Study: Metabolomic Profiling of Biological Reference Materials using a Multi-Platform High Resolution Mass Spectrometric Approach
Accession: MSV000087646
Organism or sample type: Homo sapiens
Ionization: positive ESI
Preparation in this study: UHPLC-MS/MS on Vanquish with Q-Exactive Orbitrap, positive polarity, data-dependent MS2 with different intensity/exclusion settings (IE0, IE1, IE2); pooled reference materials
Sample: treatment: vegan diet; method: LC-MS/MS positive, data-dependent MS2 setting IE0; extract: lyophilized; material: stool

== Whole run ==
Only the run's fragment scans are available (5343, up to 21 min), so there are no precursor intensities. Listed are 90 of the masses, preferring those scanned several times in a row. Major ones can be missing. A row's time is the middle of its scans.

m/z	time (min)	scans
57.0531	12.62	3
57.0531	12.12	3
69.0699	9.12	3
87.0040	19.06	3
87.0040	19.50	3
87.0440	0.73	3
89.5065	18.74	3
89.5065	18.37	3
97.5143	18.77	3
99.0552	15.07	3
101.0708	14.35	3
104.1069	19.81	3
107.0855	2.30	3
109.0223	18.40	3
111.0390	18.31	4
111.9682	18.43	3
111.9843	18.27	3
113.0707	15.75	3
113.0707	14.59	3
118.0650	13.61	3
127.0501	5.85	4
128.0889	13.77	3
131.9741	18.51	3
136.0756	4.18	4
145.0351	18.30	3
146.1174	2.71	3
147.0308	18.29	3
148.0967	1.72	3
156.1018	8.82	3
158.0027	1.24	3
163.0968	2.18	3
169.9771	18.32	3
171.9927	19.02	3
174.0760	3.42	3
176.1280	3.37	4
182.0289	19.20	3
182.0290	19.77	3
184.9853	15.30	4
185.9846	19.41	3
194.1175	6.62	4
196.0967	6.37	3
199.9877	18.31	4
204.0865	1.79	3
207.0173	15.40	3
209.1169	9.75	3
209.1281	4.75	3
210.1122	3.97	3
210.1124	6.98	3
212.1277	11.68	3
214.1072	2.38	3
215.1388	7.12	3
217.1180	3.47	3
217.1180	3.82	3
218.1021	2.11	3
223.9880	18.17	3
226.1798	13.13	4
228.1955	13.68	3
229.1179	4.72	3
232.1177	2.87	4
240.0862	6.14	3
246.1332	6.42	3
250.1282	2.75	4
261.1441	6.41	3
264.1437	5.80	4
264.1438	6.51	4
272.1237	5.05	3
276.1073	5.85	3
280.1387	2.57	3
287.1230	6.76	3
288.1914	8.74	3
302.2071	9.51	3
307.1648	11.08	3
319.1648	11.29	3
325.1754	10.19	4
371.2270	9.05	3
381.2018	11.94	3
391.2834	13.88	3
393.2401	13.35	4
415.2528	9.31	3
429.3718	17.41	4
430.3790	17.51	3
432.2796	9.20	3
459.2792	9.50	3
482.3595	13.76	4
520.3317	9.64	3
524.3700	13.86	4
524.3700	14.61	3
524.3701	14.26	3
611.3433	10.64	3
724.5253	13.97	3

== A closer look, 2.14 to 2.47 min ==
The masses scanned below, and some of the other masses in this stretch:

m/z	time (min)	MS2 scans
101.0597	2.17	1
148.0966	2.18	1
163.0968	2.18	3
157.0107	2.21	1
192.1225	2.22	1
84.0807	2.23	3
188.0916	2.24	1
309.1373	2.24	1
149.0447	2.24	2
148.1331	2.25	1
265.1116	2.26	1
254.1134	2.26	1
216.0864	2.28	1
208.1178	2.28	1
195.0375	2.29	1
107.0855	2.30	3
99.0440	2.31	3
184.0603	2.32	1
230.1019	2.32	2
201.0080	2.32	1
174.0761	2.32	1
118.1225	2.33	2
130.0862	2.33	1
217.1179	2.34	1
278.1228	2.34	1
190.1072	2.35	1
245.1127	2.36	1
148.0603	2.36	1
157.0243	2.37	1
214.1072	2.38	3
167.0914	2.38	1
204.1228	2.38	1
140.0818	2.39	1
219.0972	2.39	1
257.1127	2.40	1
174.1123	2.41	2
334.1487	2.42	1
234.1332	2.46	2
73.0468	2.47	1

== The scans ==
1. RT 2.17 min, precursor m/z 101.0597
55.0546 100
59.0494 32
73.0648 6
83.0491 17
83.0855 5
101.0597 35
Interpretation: Composition C5H9O2+; not identified further. Estimated probability 1.00. Class: Lactones.
Peak assignments:
- 55.0546 = C4H7+ (CH2O2 lost)
- 59.0494 = C3H7O+ (C2H2O lost)
- 73.0648 = C4H9O+ (CO lost)
- 83.0491 = C5H7O+ (H2O lost)
- 101.0597 = precursor

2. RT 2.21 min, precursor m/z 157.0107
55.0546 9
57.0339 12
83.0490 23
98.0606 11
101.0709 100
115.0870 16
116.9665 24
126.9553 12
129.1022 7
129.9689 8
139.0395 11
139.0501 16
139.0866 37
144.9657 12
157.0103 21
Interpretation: Fragments with one fitting formula: 57.0339 C3H5O+. Formula: undetermined. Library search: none.

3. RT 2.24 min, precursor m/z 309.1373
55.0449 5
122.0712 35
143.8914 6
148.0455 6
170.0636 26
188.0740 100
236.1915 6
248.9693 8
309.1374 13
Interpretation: Likely Cc1ncc(C[n+]2c(CCO)sc(CCO)c2C)c(N)n1 (C14H21N4O2S, [M]+). Estimated probability 0.74. Class: Diazines.
Chance of each structure for C14H21N4O2S [M]+:
- 0.74 Cc1ncc(C[n+]2c(CCO)sc(CCO)c2C)c(N)n1
- 0.26 not listed
Peak assignments:
- 122.0712 = C6H8N3+ from *Cc1cnc(C)nc1N
- 170.0636 = C8H12NOS+
- 188.0740 = C8H14NO2S+
- 309.1374 = precursor

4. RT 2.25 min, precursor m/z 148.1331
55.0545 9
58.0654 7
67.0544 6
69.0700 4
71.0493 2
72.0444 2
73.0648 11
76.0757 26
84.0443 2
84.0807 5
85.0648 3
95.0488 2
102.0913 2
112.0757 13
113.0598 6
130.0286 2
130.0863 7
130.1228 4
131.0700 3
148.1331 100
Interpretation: C7H18NO2+; most likely C7H17NO2 as [M+H]+. No structure assigned. Estimated probability 0.96.
Chance of each structure for C7H17NO2 [M+H]+:
- 0.32 4-(3-hydroxypropylamino)butan-1-ol, OCCCCNCCCO
- 0.03 3-(3-hydroxypropylamino)butan-1-ol, CC(CCO)NCCCO
- 0.65 not listed
Peak assignments:
- 55.0545 = C4H7+
- 58.0654 = C3H8N+ (C4H10O2 lost)
- 67.0544 = C5H7+
- 69.0700 = C5H9+
- 71.0493 = C4H7O+
- 72.0444 = C3H6NO+
- 73.0648 = C4H9O+ (C3H9NO lost)
- 76.0757 = C3H10NO+ (C4H8O lost)
- 84.0807 = C5H10N+
- 85.0648 = C5H9O+
- 102.0913 = C5H12NO+ (C2H6O lost)
- 130.1228 = C7H16NO+ (H2O lost)
- 148.1331 = precursor

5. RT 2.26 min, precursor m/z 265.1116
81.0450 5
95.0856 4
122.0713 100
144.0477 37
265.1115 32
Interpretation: Composition C12H17N4OS+; not identified further. Estimated probability 1.00.
Peak assignments:
- 81.0450 = C4H5N2+
- 95.0856 = C7H11+
- 122.0713 = C6H8N3+
- 144.0477 = C6H10NOS+
- 265.1115 = precursor

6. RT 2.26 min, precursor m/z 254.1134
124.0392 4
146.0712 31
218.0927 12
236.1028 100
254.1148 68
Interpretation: C11H16N3O4+; most likely C11H15N3O4 as [M+H]+. No structure assigned. Estimated probability 0.90.
Chance of each structure for C11H15N3O4 [M+H]+:
- 0.16 6-(pyridin-2-yldiazenyl)hex-5-ene-1,2,3,4-tetrol, OCC(O)C(O)C(O)C=CN=Nc1ccccn1
- 0.03 OCC(O)C(O)C(O)c1cnc(-c2ccc[nH]2)[nH]1 (in silico)
- 0.81 not listed
Peak assignments:
- 124.0392 = C6H6NO2+
- 146.0712 = C8H8N3+
- 218.0927 = C11H12N3O2+ (2 H2O lost)
- 236.1028 = C11H14N3O3+ (H2O lost)
- 254.1148 = precursor

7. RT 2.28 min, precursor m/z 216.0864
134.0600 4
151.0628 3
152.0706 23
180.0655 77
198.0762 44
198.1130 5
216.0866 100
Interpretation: C9H14NO5+; most likely C9H13NO5 as [M+H]+. No structure assigned. Estimated probability 0.88.
Chance of each structure for C9H13NO5 [M+H]+:
- 0.13 2,4,5,6-tetrakis(hydroxymethyl)pyridin-3-ol, OCc1nc(CO)c(CO)c(CO)c1O
- 0.09 OCc1cnc(CO)c(O)c1C(O)CO (in silico)
- 0.05 Cc1ncc(CO)c(C(O)C(O)O)c1O (in silico)
- 0.73 not listed
Peak assignments:
- 134.0600 = C8H8NO+
- 152.0706 = C8H10NO2+ (CH2O2 + H2O lost)
- 180.0655 = C9H10NO3+ (2 H2O lost)
- 198.0762 = C9H12NO4+ (H2O lost)
- 216.0866 = precursor

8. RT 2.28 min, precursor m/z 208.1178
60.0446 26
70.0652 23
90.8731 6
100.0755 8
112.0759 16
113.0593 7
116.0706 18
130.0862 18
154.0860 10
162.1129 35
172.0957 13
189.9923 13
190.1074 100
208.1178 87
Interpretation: Level 3: related to the [M+H]+ ion of swainsonine, OC1CN2CCCC(O)C2C1O, with +H2O2 (+34.0055 Da). So [M+H]+ of C8H17NO5. The scaffold is a hypothesis.
Peak assignments:
- 60.0446 = C2H6NO+
- 70.0652 = C4H8N+
- 100.0755 = C5H10NO+
- 112.0759 = C6H10NO+
- 113.0593 = C6H9O2+
- 116.0706 = C5H10NO2+ (C3H8O3 lost)
- 130.0862 = C6H12NO2+ (C2H6O3 lost)
- 154.0860 = C8H12NO2+ (3 H2O lost)
- 162.1129 = C7H16NO3+ (CH2O2 lost)
- 172.0957 = C8H14NO3+ (2 H2O lost)
- 190.1074 = C8H16NO4+ (H2O lost)
- 208.1178 = precursor

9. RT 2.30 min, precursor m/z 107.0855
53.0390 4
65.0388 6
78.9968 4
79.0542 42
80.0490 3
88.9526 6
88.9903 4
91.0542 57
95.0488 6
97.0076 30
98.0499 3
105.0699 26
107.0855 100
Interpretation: Composition C8H11+; not identified further. Estimated probability 1.00.
Chance of each structure for C8H12O [M+H-H2O]+:
- 0.07 2,5-dimethylcyclohexa-2,4-dien-1-ol, CC1=CC=C(C)C(O)C1
- 0.06 1,5-dimethylcyclohexa-2,4-dien-1-ol, CC1=CC=CC(C)(O)C1
- 0.05 1,4-dimethylcyclohexa-2,4-dien-1-ol, CC1=CCC(C)(O)C=C1
- 0.82 not listed
Peak assignments:
- 53.0390 = C4H5+ (C4H6 lost)
- 65.0388 = C5H5+ (C3H6 lost)
- 79.0542 = C6H7+ (C2H4 lost)
- 91.0542 = C7H7+ (CH4 lost)
- 107.0855 = precursor

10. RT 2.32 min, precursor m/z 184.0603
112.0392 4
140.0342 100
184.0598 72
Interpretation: C8H10NO4+; most likely C8H9NO4 as [M+H]+. No structure assigned. Estimated probability 0.96.
Chance of each structure for C8H9NO4 [M+H]+:
- 0.12 O=C(OCCO)c1cccnc1O (in silico)
- 0.04 O=C(OCCO)c1ncccc1O (in silico)
- 0.84 not listed
Peak assignments:
- 112.0392 = C5H6NO2+ (C3H4O2 lost)
- 140.0342 = C6H6NO3+ (C2H4O lost)
- 184.0598 = precursor

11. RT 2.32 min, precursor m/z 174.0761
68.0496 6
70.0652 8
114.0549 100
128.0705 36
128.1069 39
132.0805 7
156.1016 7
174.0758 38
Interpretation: C7H12NO4+; most likely C7H11NO4 as [M+H]+. No structure assigned. Estimated probability 0.93.
Peak assignments:
- 68.0496 = C4H6N+
- 70.0652 = C4H8N+
- 114.0549 = C5H8NO2+ (C2H4O2 lost)
- 128.0705 = C6H10NO2+ (CH2O2 lost)
- 174.0758 = precursor

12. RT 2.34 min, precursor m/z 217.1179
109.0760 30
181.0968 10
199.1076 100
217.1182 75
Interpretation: C9H17N2O4+; most likely C9H16N2O4 as [M+H]+. No structure assigned. Estimated probability 0.85.
Peak assignments:
- 109.0760 = C6H9N2+
- 181.0968 = C9H13N2O2+ (2 H2O lost)
- 199.1076 = C9H15N2O3+ (H2O lost)
- 217.1182 = precursor

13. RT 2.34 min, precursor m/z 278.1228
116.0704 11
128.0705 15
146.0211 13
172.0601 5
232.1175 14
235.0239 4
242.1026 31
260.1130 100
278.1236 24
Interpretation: C11H20NO7+; most likely C11H19NO7 as [M+H]+. No structure assigned. Estimated probability 0.98. Class: Carboxylic acids and derivatives.
Chance of each structure for C11H19NO7 [M+H]+:
- 0.27 N-(1-Deoxy-1-fructosyl)proline, O=C(O)C1CCCN1CC1(O)OC(CO)C(O)C1O
- 0.16 O=C(O)C1CCCN1CC1(O)OCC(O)C(O)C1O
- 0.04 O=C(OCC1OC(O)C(O)C(O)C1O)C1CCCN1
- 0.04 O=CC(O)C(O)C(O)C(O)CN1CCCC1C(=O)O (in silico)
- 0.49 not listed
Peak assignments:
- 116.0704 = C5H10NO2+
- 128.0705 = C6H10NO2+
- 172.0601 = C7H10NO4+
- 232.1175 = C10H18NO5+ (CH2O2 lost)
- 242.1026 = C11H16NO5+ (2 H2O lost)
- 260.1130 = C11H18NO6+ (H2O lost)
- 278.1236 = precursor

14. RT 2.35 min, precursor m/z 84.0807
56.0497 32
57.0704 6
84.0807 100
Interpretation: Composition C5H10N+; not identified further. Estimated probability 1.00.
Chance of each structure:
- 0.11 Pentanenitrile, CCCCC#N as [M+H]+
- 0.03 piperidin-2-ol, OC1CCCCN1 as [M+H-H2O]+
- 0.03 piperidin-4-ol, OC1CCNCC1 as [M+H-H2O]+
- 0.03 Prolinol, OCC1CCCN1 as [M+H-H2O]+
- 0.03 Pentanamide, CCCCC(N)=O as [M+H-H2O]+
- 0.77 not listed
Peak assignments:
- 56.0497 = C3H6N+ (C2H4 lost)
- 57.0704 = C4H9+ (HCN lost)
- 84.0807 = precursor

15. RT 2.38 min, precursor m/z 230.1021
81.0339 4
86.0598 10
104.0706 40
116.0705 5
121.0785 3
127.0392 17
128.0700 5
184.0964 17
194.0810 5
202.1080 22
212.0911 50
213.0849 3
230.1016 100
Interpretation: Composition C10H16NO5+; not identified further. Estimated probability 0.99.
Peak assignments:
- 81.0339 = C5H5O+
- 86.0598 = C4H8NO+
- 104.0706 = C4H10NO2+
- 116.0705 = C5H10NO2+
- 127.0392 = C6H7O3+
- 128.0700 = C6H10NO2+
- 184.0964 = C9H14NO3+ (CH2O2 lost)
- 194.0810 = C10H12NO3+ (2 H2O lost)
- 202.1080 = C9H16NO4+ (CO lost)
- 212.0911 = C10H14NO4+ (H2O lost)
- 230.1016 = precursor

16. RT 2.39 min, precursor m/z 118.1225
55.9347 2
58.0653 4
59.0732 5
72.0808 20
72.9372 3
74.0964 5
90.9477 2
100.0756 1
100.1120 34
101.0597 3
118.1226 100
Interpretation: C6H16NO+; most likely C6H15NO as [M+H]+. No structure assigned. Estimated probability 0.93.
Chance of each structure for C6H15NO [M+H]+:
- 0.36 N,N-Diethylethanolamine, CCN(CC)CCO
- 0.07 3-(ethylamino)butan-2-ol, CCNC(C)C(C)O
- 0.57 not listed
Peak assignments:
- 58.0653 = C3H8N+ (C3H8O lost)
- 72.0808 = C4H10N+ (C2H6O lost)
- 74.0964 = C4H12N+ (C2H4O lost)
- 100.1120 = C6H14N+ (H2O lost)
- 118.1226 = precursor

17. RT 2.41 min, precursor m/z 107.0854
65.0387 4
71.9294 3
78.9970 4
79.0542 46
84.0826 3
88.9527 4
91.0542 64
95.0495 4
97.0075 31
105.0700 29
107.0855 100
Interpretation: Composition C8H11+; not identified further. Estimated probability 1.00.
Chance of each structure for C8H12O [M+H-H2O]+:
- 0.07 2,5-dimethylcyclohexa-2,4-dien-1-ol, CC1=CC=C(C)C(O)C1
- 0.06 1,5-dimethylcyclohexa-2,4-dien-1-ol, CC1=CC=CC(C)(O)C1
- 0.05 1,4-dimethylcyclohexa-2,4-dien-1-ol, CC1=CCC(C)(O)C=C1
- 0.82 not listed
Peak assignments:
- 65.0387 = C5H5+ (C3H6 lost)
- 79.0542 = C6H7+ (C2H4 lost)
- 91.0542 = C7H7+ (CH4 lost)
- 107.0855 = precursor

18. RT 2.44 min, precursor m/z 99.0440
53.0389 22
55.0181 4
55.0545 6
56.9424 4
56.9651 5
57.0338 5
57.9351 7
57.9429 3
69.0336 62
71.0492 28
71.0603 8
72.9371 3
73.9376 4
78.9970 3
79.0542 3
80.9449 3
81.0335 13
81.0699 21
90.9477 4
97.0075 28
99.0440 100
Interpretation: Composition C5H7O2+; not identified further. Estimated probability 0.99.
Peak assignments:
- 53.0389 = C4H5+ (CH2O2 lost)
- 55.0181 = C3H3O+ (C2H4O lost)
- 55.0545 = C4H7+ (CO2 lost)
- 57.0338 = C3H5O+ (C2H2O lost)
- 69.0336 = C4H5O+ (CH2O lost)
- 71.0492 = C4H7O+ (CO lost)
- 81.0335 = C5H5O+ (H2O lost)
- 99.0440 = precursor

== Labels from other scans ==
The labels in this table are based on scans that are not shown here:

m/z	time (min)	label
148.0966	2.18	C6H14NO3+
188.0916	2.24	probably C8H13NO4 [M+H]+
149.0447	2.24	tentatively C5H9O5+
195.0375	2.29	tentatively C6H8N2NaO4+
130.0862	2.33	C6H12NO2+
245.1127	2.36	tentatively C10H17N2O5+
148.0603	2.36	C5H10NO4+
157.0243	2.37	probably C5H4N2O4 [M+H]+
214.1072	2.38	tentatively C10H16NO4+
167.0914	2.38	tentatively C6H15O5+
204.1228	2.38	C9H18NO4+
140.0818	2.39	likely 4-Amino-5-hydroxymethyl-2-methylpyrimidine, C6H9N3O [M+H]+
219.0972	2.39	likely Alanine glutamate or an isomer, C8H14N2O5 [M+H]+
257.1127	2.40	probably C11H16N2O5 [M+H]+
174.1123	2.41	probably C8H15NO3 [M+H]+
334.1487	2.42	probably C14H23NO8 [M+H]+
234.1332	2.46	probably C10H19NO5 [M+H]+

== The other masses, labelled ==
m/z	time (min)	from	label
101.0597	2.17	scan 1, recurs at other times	C5H9O2+ (perhaps background, or a peak's tail)
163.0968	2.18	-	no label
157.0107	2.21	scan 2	no label
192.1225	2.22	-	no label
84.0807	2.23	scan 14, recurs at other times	C5H10N+ (perhaps background, or a peak's tail)
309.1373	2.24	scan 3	likely Cc1ncc(C[n+]2c(CCO)sc(CCO)c2C)c(N)n1, C14H21N4O2S [M]+
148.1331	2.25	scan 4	probably C7H17NO2 [M+H]+
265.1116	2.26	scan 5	C12H17N4OS+
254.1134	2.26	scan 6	probably C11H15N3O4 [M+H]+
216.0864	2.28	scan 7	probably C9H13NO5 [M+H]+
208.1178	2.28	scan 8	probably C8H17NO5 [M+H]+
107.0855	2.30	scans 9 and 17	C8H11+
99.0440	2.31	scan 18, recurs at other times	C5H7O2+ (perhaps background, or a peak's tail)
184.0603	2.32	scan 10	probably C8H9NO4 [M+H]+
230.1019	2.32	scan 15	C10H16NO5+
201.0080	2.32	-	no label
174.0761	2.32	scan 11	probably C7H11NO4 [M+H]+
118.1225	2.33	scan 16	probably C6H15NO [M+H]+
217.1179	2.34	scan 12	probably C9H16N2O4 [M+H]+
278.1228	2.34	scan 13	probably C11H19NO7 [M+H]+
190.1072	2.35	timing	probably [M+H-H2O]+ of the molecule that gives 208.1178 (C8H17NO5)
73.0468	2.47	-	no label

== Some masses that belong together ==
- At 2.28 min, 2 masses probably come from one molecule, C8H17NO5: 208.1178 [M+H]+ and 190.1072 [M+H-H2O]+.